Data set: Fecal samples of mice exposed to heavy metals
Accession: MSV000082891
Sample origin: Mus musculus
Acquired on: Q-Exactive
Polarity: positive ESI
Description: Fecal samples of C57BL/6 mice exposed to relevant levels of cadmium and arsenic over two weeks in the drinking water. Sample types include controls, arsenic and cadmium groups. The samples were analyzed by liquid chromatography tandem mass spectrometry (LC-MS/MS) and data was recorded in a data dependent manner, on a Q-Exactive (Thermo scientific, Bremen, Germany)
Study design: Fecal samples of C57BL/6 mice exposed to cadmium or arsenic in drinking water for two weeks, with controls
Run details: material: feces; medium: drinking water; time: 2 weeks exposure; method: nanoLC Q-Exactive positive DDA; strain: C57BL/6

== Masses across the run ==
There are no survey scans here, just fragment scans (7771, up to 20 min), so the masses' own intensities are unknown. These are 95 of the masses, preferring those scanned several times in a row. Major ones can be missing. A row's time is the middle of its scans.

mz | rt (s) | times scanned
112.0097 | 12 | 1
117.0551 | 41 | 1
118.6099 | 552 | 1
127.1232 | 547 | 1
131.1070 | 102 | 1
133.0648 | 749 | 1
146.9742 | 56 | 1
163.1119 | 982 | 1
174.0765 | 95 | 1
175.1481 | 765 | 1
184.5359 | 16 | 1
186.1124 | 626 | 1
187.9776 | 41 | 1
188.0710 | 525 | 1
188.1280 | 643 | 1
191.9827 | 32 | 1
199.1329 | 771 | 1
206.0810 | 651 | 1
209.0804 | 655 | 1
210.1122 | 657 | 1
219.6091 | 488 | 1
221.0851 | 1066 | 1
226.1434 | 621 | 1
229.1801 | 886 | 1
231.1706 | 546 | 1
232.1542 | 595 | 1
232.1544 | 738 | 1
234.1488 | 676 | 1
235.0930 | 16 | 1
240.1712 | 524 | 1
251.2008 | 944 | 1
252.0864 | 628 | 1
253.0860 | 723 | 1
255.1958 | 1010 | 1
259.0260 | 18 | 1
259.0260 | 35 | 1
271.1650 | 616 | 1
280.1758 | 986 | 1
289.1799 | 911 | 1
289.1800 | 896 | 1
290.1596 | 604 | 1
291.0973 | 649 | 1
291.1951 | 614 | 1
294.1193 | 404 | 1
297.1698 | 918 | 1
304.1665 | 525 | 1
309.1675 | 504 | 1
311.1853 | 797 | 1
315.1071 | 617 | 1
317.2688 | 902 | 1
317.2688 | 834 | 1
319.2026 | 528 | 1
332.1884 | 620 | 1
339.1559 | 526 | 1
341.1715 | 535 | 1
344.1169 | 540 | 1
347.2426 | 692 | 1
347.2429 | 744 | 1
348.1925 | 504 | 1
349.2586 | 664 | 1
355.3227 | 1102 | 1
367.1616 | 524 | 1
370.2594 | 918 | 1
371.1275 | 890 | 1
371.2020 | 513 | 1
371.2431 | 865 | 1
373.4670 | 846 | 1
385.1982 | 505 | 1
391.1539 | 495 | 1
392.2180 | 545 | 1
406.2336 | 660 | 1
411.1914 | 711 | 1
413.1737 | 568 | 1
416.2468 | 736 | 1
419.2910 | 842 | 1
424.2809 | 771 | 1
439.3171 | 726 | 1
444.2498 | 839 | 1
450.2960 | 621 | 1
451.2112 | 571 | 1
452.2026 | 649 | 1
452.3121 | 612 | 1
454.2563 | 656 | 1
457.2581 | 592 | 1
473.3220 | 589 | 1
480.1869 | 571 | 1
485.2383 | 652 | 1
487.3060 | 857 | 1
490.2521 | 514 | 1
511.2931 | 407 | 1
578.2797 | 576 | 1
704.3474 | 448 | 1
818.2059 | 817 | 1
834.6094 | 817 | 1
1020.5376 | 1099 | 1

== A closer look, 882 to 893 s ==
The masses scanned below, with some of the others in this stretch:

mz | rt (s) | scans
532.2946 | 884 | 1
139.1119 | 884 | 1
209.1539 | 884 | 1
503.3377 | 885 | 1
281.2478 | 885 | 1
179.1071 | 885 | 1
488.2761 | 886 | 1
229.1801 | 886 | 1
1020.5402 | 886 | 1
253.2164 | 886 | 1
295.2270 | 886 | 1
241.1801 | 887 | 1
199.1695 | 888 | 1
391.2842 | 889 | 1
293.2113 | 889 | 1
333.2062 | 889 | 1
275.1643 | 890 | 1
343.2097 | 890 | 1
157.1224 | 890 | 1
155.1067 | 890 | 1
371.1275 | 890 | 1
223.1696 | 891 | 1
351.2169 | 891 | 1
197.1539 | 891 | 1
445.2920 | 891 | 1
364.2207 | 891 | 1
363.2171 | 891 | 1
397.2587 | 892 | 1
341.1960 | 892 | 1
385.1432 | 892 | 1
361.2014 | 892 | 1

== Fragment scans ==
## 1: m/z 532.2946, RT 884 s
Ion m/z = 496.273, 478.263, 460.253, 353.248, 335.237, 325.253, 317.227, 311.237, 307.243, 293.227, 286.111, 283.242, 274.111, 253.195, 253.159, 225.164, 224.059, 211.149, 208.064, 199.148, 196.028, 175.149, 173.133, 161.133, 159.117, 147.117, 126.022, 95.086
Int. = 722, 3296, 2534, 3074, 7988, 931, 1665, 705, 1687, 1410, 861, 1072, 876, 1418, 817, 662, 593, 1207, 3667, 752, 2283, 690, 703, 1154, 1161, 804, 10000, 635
Likely formula C26H45NO8S ([M+H]+, ion C26H46NO8S+). Confidence 0.96.
Peaks: 496.273 C26H42NO6S+; 478.263 C26H40NO5S+; 460.253 C26H38NO4S+; 353.248 C24H33O2+; 335.237 C24H31O+; 325.253 C23H33O+; 317.227 C24H29+; 307.243 C23H31+; 286.111 C13H20NO4S+; 283.242 C21H31+; 274.111 C12H20NO4S+; 253.195 C19H25+; 253.159 C18H21O+; 225.164 C17H21+; 224.059 C7H14NO5S+; 211.149 C16H19+; 208.064 C7H14NO4S+; 199.148 C15H19+; 196.028 C5H10NO5S+; 175.149 C13H19+; 173.133 C13H17+; 161.133 C12H17+; 159.117 C12H15+; 147.117 C11H15+; 126.022 C2H8NO3S+; 95.086 C7H11+
Structure candidates for C26H45NO8S [M+H]+, most likely first: CC(CCC(=O)NCCS(=O)(=O)O)C1CCC2(O)C3C(O)CC4CC(O)CC(O)C4(C)C3CCC12C (0.04); CC(CCC(=O)NCCS(=O)(=O)O)C1CCC2C3C(O)C(O)C4CC(O)CCC4(C)C3CC(O)C12C (in silico) (0.03); CC(CCC(=O)NCCS(=O)(=O)O)C1C(O)CC2C3C(O)C(O)C4CC(O)CCC4(C)C3CCC21C (in silico) (0.03); none of these (0.90)

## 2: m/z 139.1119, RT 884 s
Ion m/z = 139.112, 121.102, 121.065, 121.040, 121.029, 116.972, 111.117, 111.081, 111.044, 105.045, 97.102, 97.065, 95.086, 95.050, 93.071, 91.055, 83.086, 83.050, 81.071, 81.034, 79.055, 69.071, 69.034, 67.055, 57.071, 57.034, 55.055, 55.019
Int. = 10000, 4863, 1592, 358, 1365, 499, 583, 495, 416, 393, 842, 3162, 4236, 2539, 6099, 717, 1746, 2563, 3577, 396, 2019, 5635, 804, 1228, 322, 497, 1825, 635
Composition C9H15O+; not identified further. Confidence 1.00.
Peaks: 139.112 precursor; 121.102 C9H13+; 111.117 C8H15+; 111.081 C7H11O+; 97.102 C7H13+; 97.065 C6H9O+; 95.086 C7H11+; 95.050 C6H7O+; 93.071 C7H9+; 91.055 C7H7+; 83.086 C6H11+; 83.050 C5H7O+; 81.071 C6H9+; 81.034 C5H5O+; 79.055 C6H7+; 69.071 C5H9+; 69.034 C4H5O+; 67.055 C5H7+; 57.071 C4H9+; 57.034 C3H5O+; 55.055 C4H7+; 55.019 C3H3O+

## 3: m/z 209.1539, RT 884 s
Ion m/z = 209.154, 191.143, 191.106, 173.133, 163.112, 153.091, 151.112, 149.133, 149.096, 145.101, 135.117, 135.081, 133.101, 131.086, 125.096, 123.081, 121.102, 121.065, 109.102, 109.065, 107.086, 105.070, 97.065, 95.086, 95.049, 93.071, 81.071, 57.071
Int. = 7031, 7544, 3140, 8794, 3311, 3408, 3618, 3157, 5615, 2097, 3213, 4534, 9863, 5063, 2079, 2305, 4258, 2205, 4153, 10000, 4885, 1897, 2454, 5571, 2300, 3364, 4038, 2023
Composition C13H21O2+; not identified further. Confidence 1.00.
Peaks: 209.154 precursor; 191.143 C13H19O+; 173.133 C13H17+; 163.112 C11H15O+; 153.091 C9H13O2+; 151.112 C10H15O+; 149.133 C11H17+; 149.096 C10H13O+; 145.101 C11H13+; 135.117 C10H15+; 135.081 C9H11O+; 133.101 C10H13+; 131.086 C10H11+; 125.096 C8H13O+; 123.081 C8H11O+; 121.102 C9H13+; 121.065 C8H9O+; 109.102 C8H13+; 109.065 C7H9O+; 107.086 C8H11+; 105.070 C8H9+; 97.065 C6H9O+; 95.086 C7H11+; 95.049 C6H7O+; 93.071 C7H9+; 81.071 C6H9+; 57.071 C4H9+

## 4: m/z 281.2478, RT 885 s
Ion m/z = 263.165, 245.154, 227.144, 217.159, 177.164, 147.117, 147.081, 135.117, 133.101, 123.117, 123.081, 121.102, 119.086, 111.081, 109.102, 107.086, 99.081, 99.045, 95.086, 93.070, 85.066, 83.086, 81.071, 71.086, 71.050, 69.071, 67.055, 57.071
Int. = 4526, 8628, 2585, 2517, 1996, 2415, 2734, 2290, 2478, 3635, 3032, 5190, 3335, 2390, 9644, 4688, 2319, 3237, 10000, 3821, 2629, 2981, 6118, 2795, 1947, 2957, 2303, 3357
Composition C18H33O2+; not identified further. Confidence 1.00.
Peaks: 177.164 C13H21+; 147.117 C11H15+; 135.117 C10H15+; 133.101 C10H13+; 123.117 C9H15+; 123.081 C8H11O+; 121.102 C9H13+; 119.086 C9H11+; 111.081 C7H11O+; 109.102 C8H13+; 107.086 C8H11+; 99.081 C6H11O+; 99.045 C5H7O2+; 95.086 C7H11+; 93.070 C7H9+; 85.066 C5H9O+; 83.086 C6H11+; 81.071 C6H9+; 71.086 C5H11+; 71.050 C4H7O+; 69.071 C5H9+; 67.055 C5H7+; 57.071 C4H9+

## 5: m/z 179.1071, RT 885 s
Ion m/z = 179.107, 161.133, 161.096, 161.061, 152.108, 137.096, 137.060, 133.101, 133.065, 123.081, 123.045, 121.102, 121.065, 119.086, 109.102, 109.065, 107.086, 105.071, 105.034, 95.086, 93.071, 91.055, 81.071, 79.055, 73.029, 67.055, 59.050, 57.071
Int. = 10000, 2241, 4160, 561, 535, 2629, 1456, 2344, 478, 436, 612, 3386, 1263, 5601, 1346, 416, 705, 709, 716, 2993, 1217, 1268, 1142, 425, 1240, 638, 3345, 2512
Composition C11H15O2+; not identified further. Confidence 1.00.
Peaks: 179.107 precursor; 161.096 C11H13O+; 137.096 C9H13O+; 137.060 C8H9O2+; 133.101 C10H13+; 133.065 C9H9O+; 123.081 C8H11O+; 123.045 C7H7O2+; 121.102 C9H13+; 121.065 C8H9O+; 119.086 C9H11+; 109.102 C8H13+; 109.065 C7H9O+; 107.086 C8H11+; 105.071 C8H9+; 105.034 C7H5O+; 95.086 C7H11+; 93.071 C7H9+; 91.055 C7H7+; 81.071 C6H9+; 79.055 C6H7+; 73.029 C3H5O2+; 67.055 C5H7+; 59.050 C3H7O+; 57.071 C4H9+

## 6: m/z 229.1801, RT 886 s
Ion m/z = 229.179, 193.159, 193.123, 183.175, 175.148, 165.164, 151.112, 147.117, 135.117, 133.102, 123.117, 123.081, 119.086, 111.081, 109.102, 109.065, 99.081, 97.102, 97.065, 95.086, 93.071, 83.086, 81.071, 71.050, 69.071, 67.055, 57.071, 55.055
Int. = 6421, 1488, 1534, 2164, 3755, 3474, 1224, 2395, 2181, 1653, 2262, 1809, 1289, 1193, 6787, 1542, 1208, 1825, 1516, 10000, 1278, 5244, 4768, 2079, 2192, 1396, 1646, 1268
Likely formula C13H24O3 ([M+H]+, ion C13H25O3+). Confidence 0.88.
Peaks: 229.179 precursor; 193.159 C13H21O+; 183.175 C12H23O+; 175.148 C13H19+; 165.164 C12H21+; 151.112 C10H15O+; 147.117 C11H15+; 135.117 C10H15+; 133.102 C10H13+; 123.117 C9H15+; 123.081 C8H11O+; 119.086 C9H11+; 111.081 C7H11O+; 109.102 C8H13+; 109.065 C7H9O+; 99.081 C6H11O+; 97.102 C7H13+; 97.065 C6H9O+; 95.086 C7H11+; 93.071 C7H9+; 83.086 C6H11+; 81.071 C6H9+; 71.050 C4H7O+; 69.071 C5H9+; 67.055 C5H7+; 57.071 C4H9+; 55.055 C4H7+
Structure candidates for C13H24O3 [M+H]+, most likely first: 12-keto tridecanoic acid, CC(=O)CCCCCCCCCCC(=O)O (0.15); none of these (0.85)

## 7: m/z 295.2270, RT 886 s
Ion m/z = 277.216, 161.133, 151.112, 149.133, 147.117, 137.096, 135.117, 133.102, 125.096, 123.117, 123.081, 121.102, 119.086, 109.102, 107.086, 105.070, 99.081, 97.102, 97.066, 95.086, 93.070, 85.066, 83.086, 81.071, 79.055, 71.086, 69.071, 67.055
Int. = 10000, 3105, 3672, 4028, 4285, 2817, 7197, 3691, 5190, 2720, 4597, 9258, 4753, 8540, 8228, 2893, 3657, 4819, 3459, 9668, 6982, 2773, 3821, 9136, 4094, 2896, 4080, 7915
Composition C18H31O3+; not identified further. Confidence 1.00.
Peaks: 277.216 C18H29O2+; 161.133 C12H17+; 151.112 C10H15O+; 149.133 C11H17+; 147.117 C11H15+; 137.096 C9H13O+; 135.117 C10H15+; 133.102 C10H13+; 125.096 C8H13O+; 123.117 C9H15+; 123.081 C8H11O+; 121.102 C9H13+; 119.086 C9H11+; 109.102 C8H13+; 107.086 C8H11+; 105.070 C8H9+; 99.081 C6H11O+; 97.102 C7H13+; 97.066 C6H9O+; 95.086 C7H11+; 93.070 C7H9+; 85.066 C5H9O+; 83.086 C6H11+; 81.071 C6H9+; 79.055 C6H7+; 71.086 C5H11+; 69.071 C5H9+; 67.055 C5H7+

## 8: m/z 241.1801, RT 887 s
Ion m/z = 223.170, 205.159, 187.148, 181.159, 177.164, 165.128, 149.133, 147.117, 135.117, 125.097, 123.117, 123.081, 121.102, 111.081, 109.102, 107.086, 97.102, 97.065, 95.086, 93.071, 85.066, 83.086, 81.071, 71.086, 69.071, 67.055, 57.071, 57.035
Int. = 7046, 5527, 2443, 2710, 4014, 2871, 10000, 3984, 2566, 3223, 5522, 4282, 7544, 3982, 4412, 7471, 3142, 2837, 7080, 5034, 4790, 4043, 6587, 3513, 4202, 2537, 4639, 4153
Composition C14H25O3+; not identified further. Confidence 0.98.
Peaks: 223.170 C14H23O2+; 205.159 C14H21O+; 187.148 C14H19+; 181.159 C12H21O+; 177.164 C13H21+; 165.128 C11H17O+; 149.133 C11H17+; 147.117 C11H15+; 135.117 C10H15+; 125.097 C8H13O+; 123.117 C9H15+; 123.081 C8H11O+; 121.102 C9H13+; 111.081 C7H11O+; 109.102 C8H13+; 107.086 C8H11+; 97.102 C7H13+; 97.065 C6H9O+; 95.086 C7H11+; 93.071 C7H9+; 85.066 C5H9O+; 83.086 C6H11+; 81.071 C6H9+; 71.086 C5H11+; 69.071 C5H9+; 67.055 C5H7+; 57.071 C4H9+; 57.035 C3H5O+

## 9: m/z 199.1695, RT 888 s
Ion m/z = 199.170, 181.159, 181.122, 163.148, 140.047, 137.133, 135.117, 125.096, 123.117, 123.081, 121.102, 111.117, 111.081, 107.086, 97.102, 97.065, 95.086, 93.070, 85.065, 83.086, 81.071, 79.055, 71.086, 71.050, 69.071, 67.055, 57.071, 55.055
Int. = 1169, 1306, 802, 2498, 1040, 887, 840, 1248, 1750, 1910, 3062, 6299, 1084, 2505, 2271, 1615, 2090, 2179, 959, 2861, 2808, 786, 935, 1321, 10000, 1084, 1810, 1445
Likely formula C12H22O2 ([M+H]+, ion C12H23O2+). Confidence 0.99.
Peaks: 199.170 precursor; 181.159 C12H21O+; 163.148 C12H19+; 137.133 C10H17+; 135.117 C10H15+; 125.096 C8H13O+; 123.117 C9H15+; 121.102 C9H13+; 111.117 C8H15+; 111.081 C7H11O+; 107.086 C8H11+; 97.102 C7H13+; 97.065 C6H9O+; 95.086 C7H11+; 93.070 C7H9+; 85.065 C5H9O+; 83.086 C6H11+; 81.071 C6H9+; 79.055 C6H7+; 71.086 C5H11+; 71.050 C4H7O+; 69.071 C5H9+; 67.055 C5H7+; 57.071 C4H9+; 55.055 C4H7+

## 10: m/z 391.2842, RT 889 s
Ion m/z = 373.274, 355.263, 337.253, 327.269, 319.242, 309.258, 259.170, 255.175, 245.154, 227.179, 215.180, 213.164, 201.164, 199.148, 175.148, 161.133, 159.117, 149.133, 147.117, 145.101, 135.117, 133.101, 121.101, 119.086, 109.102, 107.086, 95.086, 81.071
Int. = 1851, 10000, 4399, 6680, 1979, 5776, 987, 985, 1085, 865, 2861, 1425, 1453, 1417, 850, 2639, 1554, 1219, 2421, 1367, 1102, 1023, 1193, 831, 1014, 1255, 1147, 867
[M+H]+, C24H38O4, CC(CCC(=O)O)C1CCC2C3CCC4CC(O)CCC4(C)C3CC(=O)C12C, 12-Ketolithocholic acid [level 2].
Peaks: 373.274 C24H37O3+; 355.263 C24H35O2+; 337.253 C24H33O+; 327.269 C23H35O+; 319.242 C24H31+; 309.258 C23H33+; 259.170 C17H23O2+; 245.154 C16H21O2+; 227.179 C17H23+; 215.180 C16H23+; 213.164 C16H21+; 201.164 C15H21+; 199.148 C15H19+; 175.148 C13H19+; 161.133 C12H17+; 159.117 C12H15+; 149.133 C11H17+; 147.117 C11H15+; 145.101 C11H13+; 135.117 C10H15+; 133.101 C10H13+; 121.101 C9H13+; 119.086 C9H11+; 109.102 C8H13+; 107.086 C8H11+; 95.086 C7H11+

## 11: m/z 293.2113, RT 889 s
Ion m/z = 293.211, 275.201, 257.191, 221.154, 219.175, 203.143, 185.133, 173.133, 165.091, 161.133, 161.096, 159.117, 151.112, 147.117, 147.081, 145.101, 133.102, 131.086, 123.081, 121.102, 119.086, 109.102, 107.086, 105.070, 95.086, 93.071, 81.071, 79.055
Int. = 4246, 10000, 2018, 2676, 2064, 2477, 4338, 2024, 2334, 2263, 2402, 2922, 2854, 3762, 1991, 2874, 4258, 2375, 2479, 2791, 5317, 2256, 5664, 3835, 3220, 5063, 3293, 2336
Composition C18H29O3+; not identified further. Confidence 1.00.
Peaks: 293.211 precursor; 275.201 C18H27O2+; 257.191 C18H25O+; 221.154 C14H21O2+; 219.175 C15H23O+; 203.143 C14H19O+; 173.133 C13H17+; 165.091 C10H13O2+; 161.133 C12H17+; 161.096 C11H13O+; 159.117 C12H15+; 151.112 C10H15O+; 147.117 C11H15+; 147.081 C10H11O+; 145.101 C11H13+; 133.102 C10H13+; 131.086 C10H11+; 123.081 C8H11O+; 121.102 C9H13+; 119.086 C9H11+; 109.102 C8H13+; 107.086 C8H11+; 105.070 C8H9+; 95.086 C7H11+; 93.071 C7H9+; 81.071 C6H9+; 79.055 C6H7+

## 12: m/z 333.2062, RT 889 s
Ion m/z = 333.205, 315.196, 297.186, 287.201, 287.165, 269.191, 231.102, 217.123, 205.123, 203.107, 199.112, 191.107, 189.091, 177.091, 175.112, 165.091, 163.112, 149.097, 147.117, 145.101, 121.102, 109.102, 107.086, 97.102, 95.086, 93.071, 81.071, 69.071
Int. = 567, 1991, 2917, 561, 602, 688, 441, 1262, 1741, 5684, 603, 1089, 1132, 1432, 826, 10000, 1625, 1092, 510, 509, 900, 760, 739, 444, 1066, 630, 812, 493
Composition C20H29O4+; not identified further. Confidence 1.00.
Peaks: 333.205 precursor; 315.196 C20H27O3+; 297.186 C20H25O2+; 287.201 C19H27O2+; 287.165 C18H23O3+; 269.191 C19H25O+; 231.102 C14H15O3+; 217.123 C14H17O2+; 205.123 C13H17O2+; 203.107 C13H15O2+; 199.112 C14H15O+; 191.107 C12H15O2+; 189.091 C12H13O2+; 177.091 C11H13O2+; 175.112 C12H15O+; 165.091 C10H13O2+; 163.112 C11H15O+; 149.097 C10H13O+; 147.117 C11H15+; 145.101 C11H13+; 121.102 C9H13+; 109.102 C8H13+; 107.086 C8H11+; 97.102 C7H13+; 95.086 C7H11+; 93.071 C7H9+; 81.071 C6H9+; 69.071 C5H9+

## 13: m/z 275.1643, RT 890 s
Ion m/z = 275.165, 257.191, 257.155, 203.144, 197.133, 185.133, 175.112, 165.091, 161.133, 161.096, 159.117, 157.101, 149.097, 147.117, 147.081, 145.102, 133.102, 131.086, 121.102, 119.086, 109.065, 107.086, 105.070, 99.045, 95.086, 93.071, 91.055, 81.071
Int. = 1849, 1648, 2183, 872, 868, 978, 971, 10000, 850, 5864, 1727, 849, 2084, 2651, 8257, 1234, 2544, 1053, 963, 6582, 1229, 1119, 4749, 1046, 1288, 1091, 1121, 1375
Composition C17H23O3+; not identified further. Confidence 0.98.
Peaks: 275.165 precursor; 257.155 C17H21O2+; 203.144 C14H19O+; 197.133 C15H17+; 185.133 C14H17+; 175.112 C12H15O+; 165.091 C10H13O2+; 161.133 C12H17+; 161.096 C11H13O+; 159.117 C12H15+; 157.101 C12H13+; 149.097 C10H13O+; 147.117 C11H15+; 147.081 C10H11O+; 145.102 C11H13+; 133.102 C10H13+; 131.086 C10H11+; 121.102 C9H13+; 119.086 C9H11+; 109.065 C7H9O+; 107.086 C8H11+; 105.070 C8H9+; 99.045 C5H7O2+; 95.086 C7H11+; 93.071 C7H9+; 91.055 C7H7+; 81.071 C6H9+

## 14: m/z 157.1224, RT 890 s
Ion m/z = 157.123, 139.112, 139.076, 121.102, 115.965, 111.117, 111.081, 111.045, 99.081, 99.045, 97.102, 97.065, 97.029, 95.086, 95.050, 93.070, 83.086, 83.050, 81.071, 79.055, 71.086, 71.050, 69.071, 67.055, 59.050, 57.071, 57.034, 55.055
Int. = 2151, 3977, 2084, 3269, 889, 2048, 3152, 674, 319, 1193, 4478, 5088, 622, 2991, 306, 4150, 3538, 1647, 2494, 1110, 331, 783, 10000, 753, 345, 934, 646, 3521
Likely formula C9H16O2 ([M+H]+, ion C9H17O2+). Confidence 0.96.
Peaks: 157.123 precursor; 139.112 C9H15O+; 121.102 C9H13+; 111.117 C8H15+; 111.081 C7H11O+; 99.045 C5H7O2+; 97.102 C7H13+; 97.065 C6H9O+; 95.086 C7H11+; 93.070 C7H9+; 83.086 C6H11+; 83.050 C5H7O+; 81.071 C6H9+; 79.055 C6H7+; 71.050 C4H7O+; 69.071 C5H9+; 67.055 C5H7+; 57.071 C4H9+; 57.034 C3H5O+; 55.055 C4H7+
Structure candidates for C9H16O2 [M+H]+, most likely first: Hept-trans-2-en-1-yl acetate, CCCCC=CCOC(C)=O (0.04); hex-2-en-1-yl propanoate, CCCC=CCOC(=O)CC (0.04); Delta-nonalactone, CCCCC1CCCC(=O)O1 (0.04); Allyl hexanoate, C=CCOC(=O)CCCCC (0.03); none of these (0.85)

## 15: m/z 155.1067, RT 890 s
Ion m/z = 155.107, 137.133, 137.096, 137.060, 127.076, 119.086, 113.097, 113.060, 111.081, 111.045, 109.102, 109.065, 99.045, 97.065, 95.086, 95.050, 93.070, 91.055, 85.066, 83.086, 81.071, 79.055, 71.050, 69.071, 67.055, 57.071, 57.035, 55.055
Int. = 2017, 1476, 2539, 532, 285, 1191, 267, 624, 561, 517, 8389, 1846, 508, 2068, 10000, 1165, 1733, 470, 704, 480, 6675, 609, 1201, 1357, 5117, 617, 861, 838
Likely formula C9H14O2 ([M+H]+, ion C9H15O2+). Confidence 0.82.
Peaks: 155.107 precursor; 137.096 C9H13O+; 119.086 C9H11+; 113.060 C6H9O2+; 111.081 C7H11O+; 111.045 C6H7O2+; 109.102 C8H13+; 109.065 C7H9O+; 99.045 C5H7O2+; 97.065 C6H9O+; 95.086 C7H11+; 95.050 C6H7O+; 93.070 C7H9+; 91.055 C7H7+; 85.066 C5H9O+; 83.086 C6H11+; 81.071 C6H9+; 79.055 C6H7+; 71.050 C4H7O+; 69.071 C5H9+; 67.055 C5H7+; 57.071 C4H9+; 57.035 C3H5O+; 55.055 C4H7+
Structure candidates for C9H14O2 [M+H]+, most likely first: 5-pent-1-enyloxolan-2-one, CCCC=CC1CCC(=O)O1 (0.21); none of these (0.79)

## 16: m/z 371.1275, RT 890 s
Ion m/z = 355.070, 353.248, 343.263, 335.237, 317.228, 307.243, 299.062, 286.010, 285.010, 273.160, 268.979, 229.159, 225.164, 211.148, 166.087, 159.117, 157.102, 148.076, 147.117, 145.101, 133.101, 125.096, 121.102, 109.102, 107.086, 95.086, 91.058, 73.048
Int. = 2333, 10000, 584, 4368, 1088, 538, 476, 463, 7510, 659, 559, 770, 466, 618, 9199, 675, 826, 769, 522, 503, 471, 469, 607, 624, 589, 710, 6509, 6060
Small ions: 159.117 C12H15+, 157.102 C12H13+, 147.117 C11H15+, 145.101 C11H13+, 121.102 C9H13+, 109.102 C8H13+, 107.086 C8H11+, 95.086 C7H11+.

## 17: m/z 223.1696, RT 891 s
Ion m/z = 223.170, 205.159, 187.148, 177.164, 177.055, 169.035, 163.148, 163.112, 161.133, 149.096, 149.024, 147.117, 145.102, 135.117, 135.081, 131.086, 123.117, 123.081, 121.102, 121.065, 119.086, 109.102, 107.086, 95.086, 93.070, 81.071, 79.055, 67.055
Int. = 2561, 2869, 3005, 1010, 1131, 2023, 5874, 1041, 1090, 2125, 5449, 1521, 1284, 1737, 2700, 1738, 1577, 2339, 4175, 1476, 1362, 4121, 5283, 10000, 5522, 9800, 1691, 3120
Composition C14H23O2+; not identified further. Confidence 1.00.
Peaks: 223.170 precursor; 205.159 C14H21O+; 187.148 C14H19+; 177.164 C13H21+; 163.148 C12H19+; 163.112 C11H15O+; 161.133 C12H17+; 149.096 C10H13O+; 147.117 C11H15+; 145.102 C11H13+; 135.117 C10H15+; 135.081 C9H11O+; 123.117 C9H15+; 123.081 C8H11O+; 121.102 C9H13+; 121.065 C8H9O+; 119.086 C9H11+; 109.102 C8H13+; 107.086 C8H11+; 95.086 C7H11+; 93.070 C7H9+; 81.071 C6H9+; 79.055 C6H7+; 67.055 C5H7+

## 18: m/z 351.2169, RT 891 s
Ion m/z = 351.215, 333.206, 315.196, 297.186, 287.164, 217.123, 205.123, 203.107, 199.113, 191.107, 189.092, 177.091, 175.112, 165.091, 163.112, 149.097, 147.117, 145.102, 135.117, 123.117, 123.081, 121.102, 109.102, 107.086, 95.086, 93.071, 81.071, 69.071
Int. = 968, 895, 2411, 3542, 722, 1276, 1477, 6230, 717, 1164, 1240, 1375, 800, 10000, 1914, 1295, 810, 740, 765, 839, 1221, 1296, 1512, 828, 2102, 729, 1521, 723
Likely formula C20H30O5 ([M+H]+, ion C20H31O5+). Confidence 0.93.
Peaks: 351.215 precursor; 333.206 C20H29O4+; 315.196 C20H27O3+; 297.186 C20H25O2+; 287.164 C18H23O3+; 217.123 C14H17O2+; 205.123 C13H17O2+; 203.107 C13H15O2+; 191.107 C12H15O2+; 189.092 C12H13O2+; 177.091 C11H13O2+; 175.112 C12H15O+; 165.091 C10H13O2+; 163.112 C11H15O+; 149.097 C10H13O+; 147.117 C11H15+; 145.102 C11H13+; 135.117 C10H15+; 123.117 C9H15+; 123.081 C8H11O+; 121.102 C9H13+; 109.102 C8H13+; 107.086 C8H11+; 95.086 C7H11+; 93.071 C7H9+; 81.071 C6H9+; 69.071 C5H9+

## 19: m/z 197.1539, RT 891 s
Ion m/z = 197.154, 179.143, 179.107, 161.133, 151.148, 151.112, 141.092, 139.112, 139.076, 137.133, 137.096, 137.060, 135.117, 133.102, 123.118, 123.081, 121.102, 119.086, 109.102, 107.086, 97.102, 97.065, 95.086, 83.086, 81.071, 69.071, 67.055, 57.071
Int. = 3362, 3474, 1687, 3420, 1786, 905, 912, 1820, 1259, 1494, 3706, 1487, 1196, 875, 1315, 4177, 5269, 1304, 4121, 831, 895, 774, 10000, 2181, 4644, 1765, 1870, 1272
Composition C12H21O2+; not identified further. Confidence 1.00.
Peaks: 197.154 precursor; 179.143 C12H19O+; 161.133 C12H17+; 151.148 C11H19+; 151.112 C10H15O+; 141.092 C8H13O2+; 139.112 C9H15O+; 139.076 C8H11O2+; 137.133 C10H17+; 137.096 C9H13O+; 135.117 C10H15+; 133.102 C10H13+; 123.118 C9H15+; 123.081 C8H11O+; 121.102 C9H13+; 119.086 C9H11+; 109.102 C8H13+; 107.086 C8H11+; 97.102 C7H13+; 97.065 C6H9O+; 95.086 C7H11+; 83.086 C6H11+; 81.071 C6H9+; 69.071 C5H9+; 67.055 C5H7+; 57.071 C4H9+

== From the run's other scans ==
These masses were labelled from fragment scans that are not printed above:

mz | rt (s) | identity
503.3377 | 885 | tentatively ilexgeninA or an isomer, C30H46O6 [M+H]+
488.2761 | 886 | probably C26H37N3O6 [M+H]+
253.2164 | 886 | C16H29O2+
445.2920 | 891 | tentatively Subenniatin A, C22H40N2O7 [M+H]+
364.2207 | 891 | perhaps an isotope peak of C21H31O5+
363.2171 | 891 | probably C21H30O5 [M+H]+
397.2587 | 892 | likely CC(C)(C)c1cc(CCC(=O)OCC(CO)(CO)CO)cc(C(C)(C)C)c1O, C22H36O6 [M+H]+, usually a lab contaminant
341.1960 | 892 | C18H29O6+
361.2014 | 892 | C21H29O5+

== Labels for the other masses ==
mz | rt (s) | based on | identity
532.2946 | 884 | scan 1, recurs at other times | probably C26H45NO8S [M+H]+ (perhaps background, or a peak's tail)
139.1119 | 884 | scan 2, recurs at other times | C9H15O+ (perhaps background, or a peak's tail)
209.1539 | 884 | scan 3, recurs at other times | C13H21O2+ (perhaps background, or a peak's tail)
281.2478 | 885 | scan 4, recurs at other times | C18H33O2+ (perhaps background, or a peak's tail)
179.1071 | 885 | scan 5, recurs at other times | C11H15O2+ (perhaps background, or a peak's tail)
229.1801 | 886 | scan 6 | probably C13H24O3 [M+H]+
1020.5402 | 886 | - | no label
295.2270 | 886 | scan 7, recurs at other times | C18H31O3+ (perhaps background, or a peak's tail)
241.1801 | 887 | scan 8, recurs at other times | C14H25O3+ (perhaps background, or a peak's tail)
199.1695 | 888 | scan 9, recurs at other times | probably C12H22O2 [M+H]+ (perhaps background, or a peak's tail)
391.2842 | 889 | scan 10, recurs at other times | putatively 12-Ketolithocholic acid, C24H38O4 [M+H]+ (perhaps background, or a peak's tail)
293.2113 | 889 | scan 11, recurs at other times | C18H29O3+ (perhaps background, or a peak's tail)
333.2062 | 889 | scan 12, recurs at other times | C20H29O4+ (perhaps background, or a peak's tail)
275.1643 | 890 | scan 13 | C17H23O3+
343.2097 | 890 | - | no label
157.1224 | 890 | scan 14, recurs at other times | probably C9H16O2 [M+H]+ (perhaps background, or a peak's tail)
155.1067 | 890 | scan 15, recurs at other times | probably C9H14O2 [M+H]+ (perhaps background, or a peak's tail)
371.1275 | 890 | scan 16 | no label
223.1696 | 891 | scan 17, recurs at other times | C14H23O2+ (perhaps background, or a peak's tail)
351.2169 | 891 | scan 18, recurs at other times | probably C20H30O5 [M+H]+ (perhaps background, or a peak's tail)
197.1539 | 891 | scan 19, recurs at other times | C12H21O2+ (perhaps background, or a peak's tail)
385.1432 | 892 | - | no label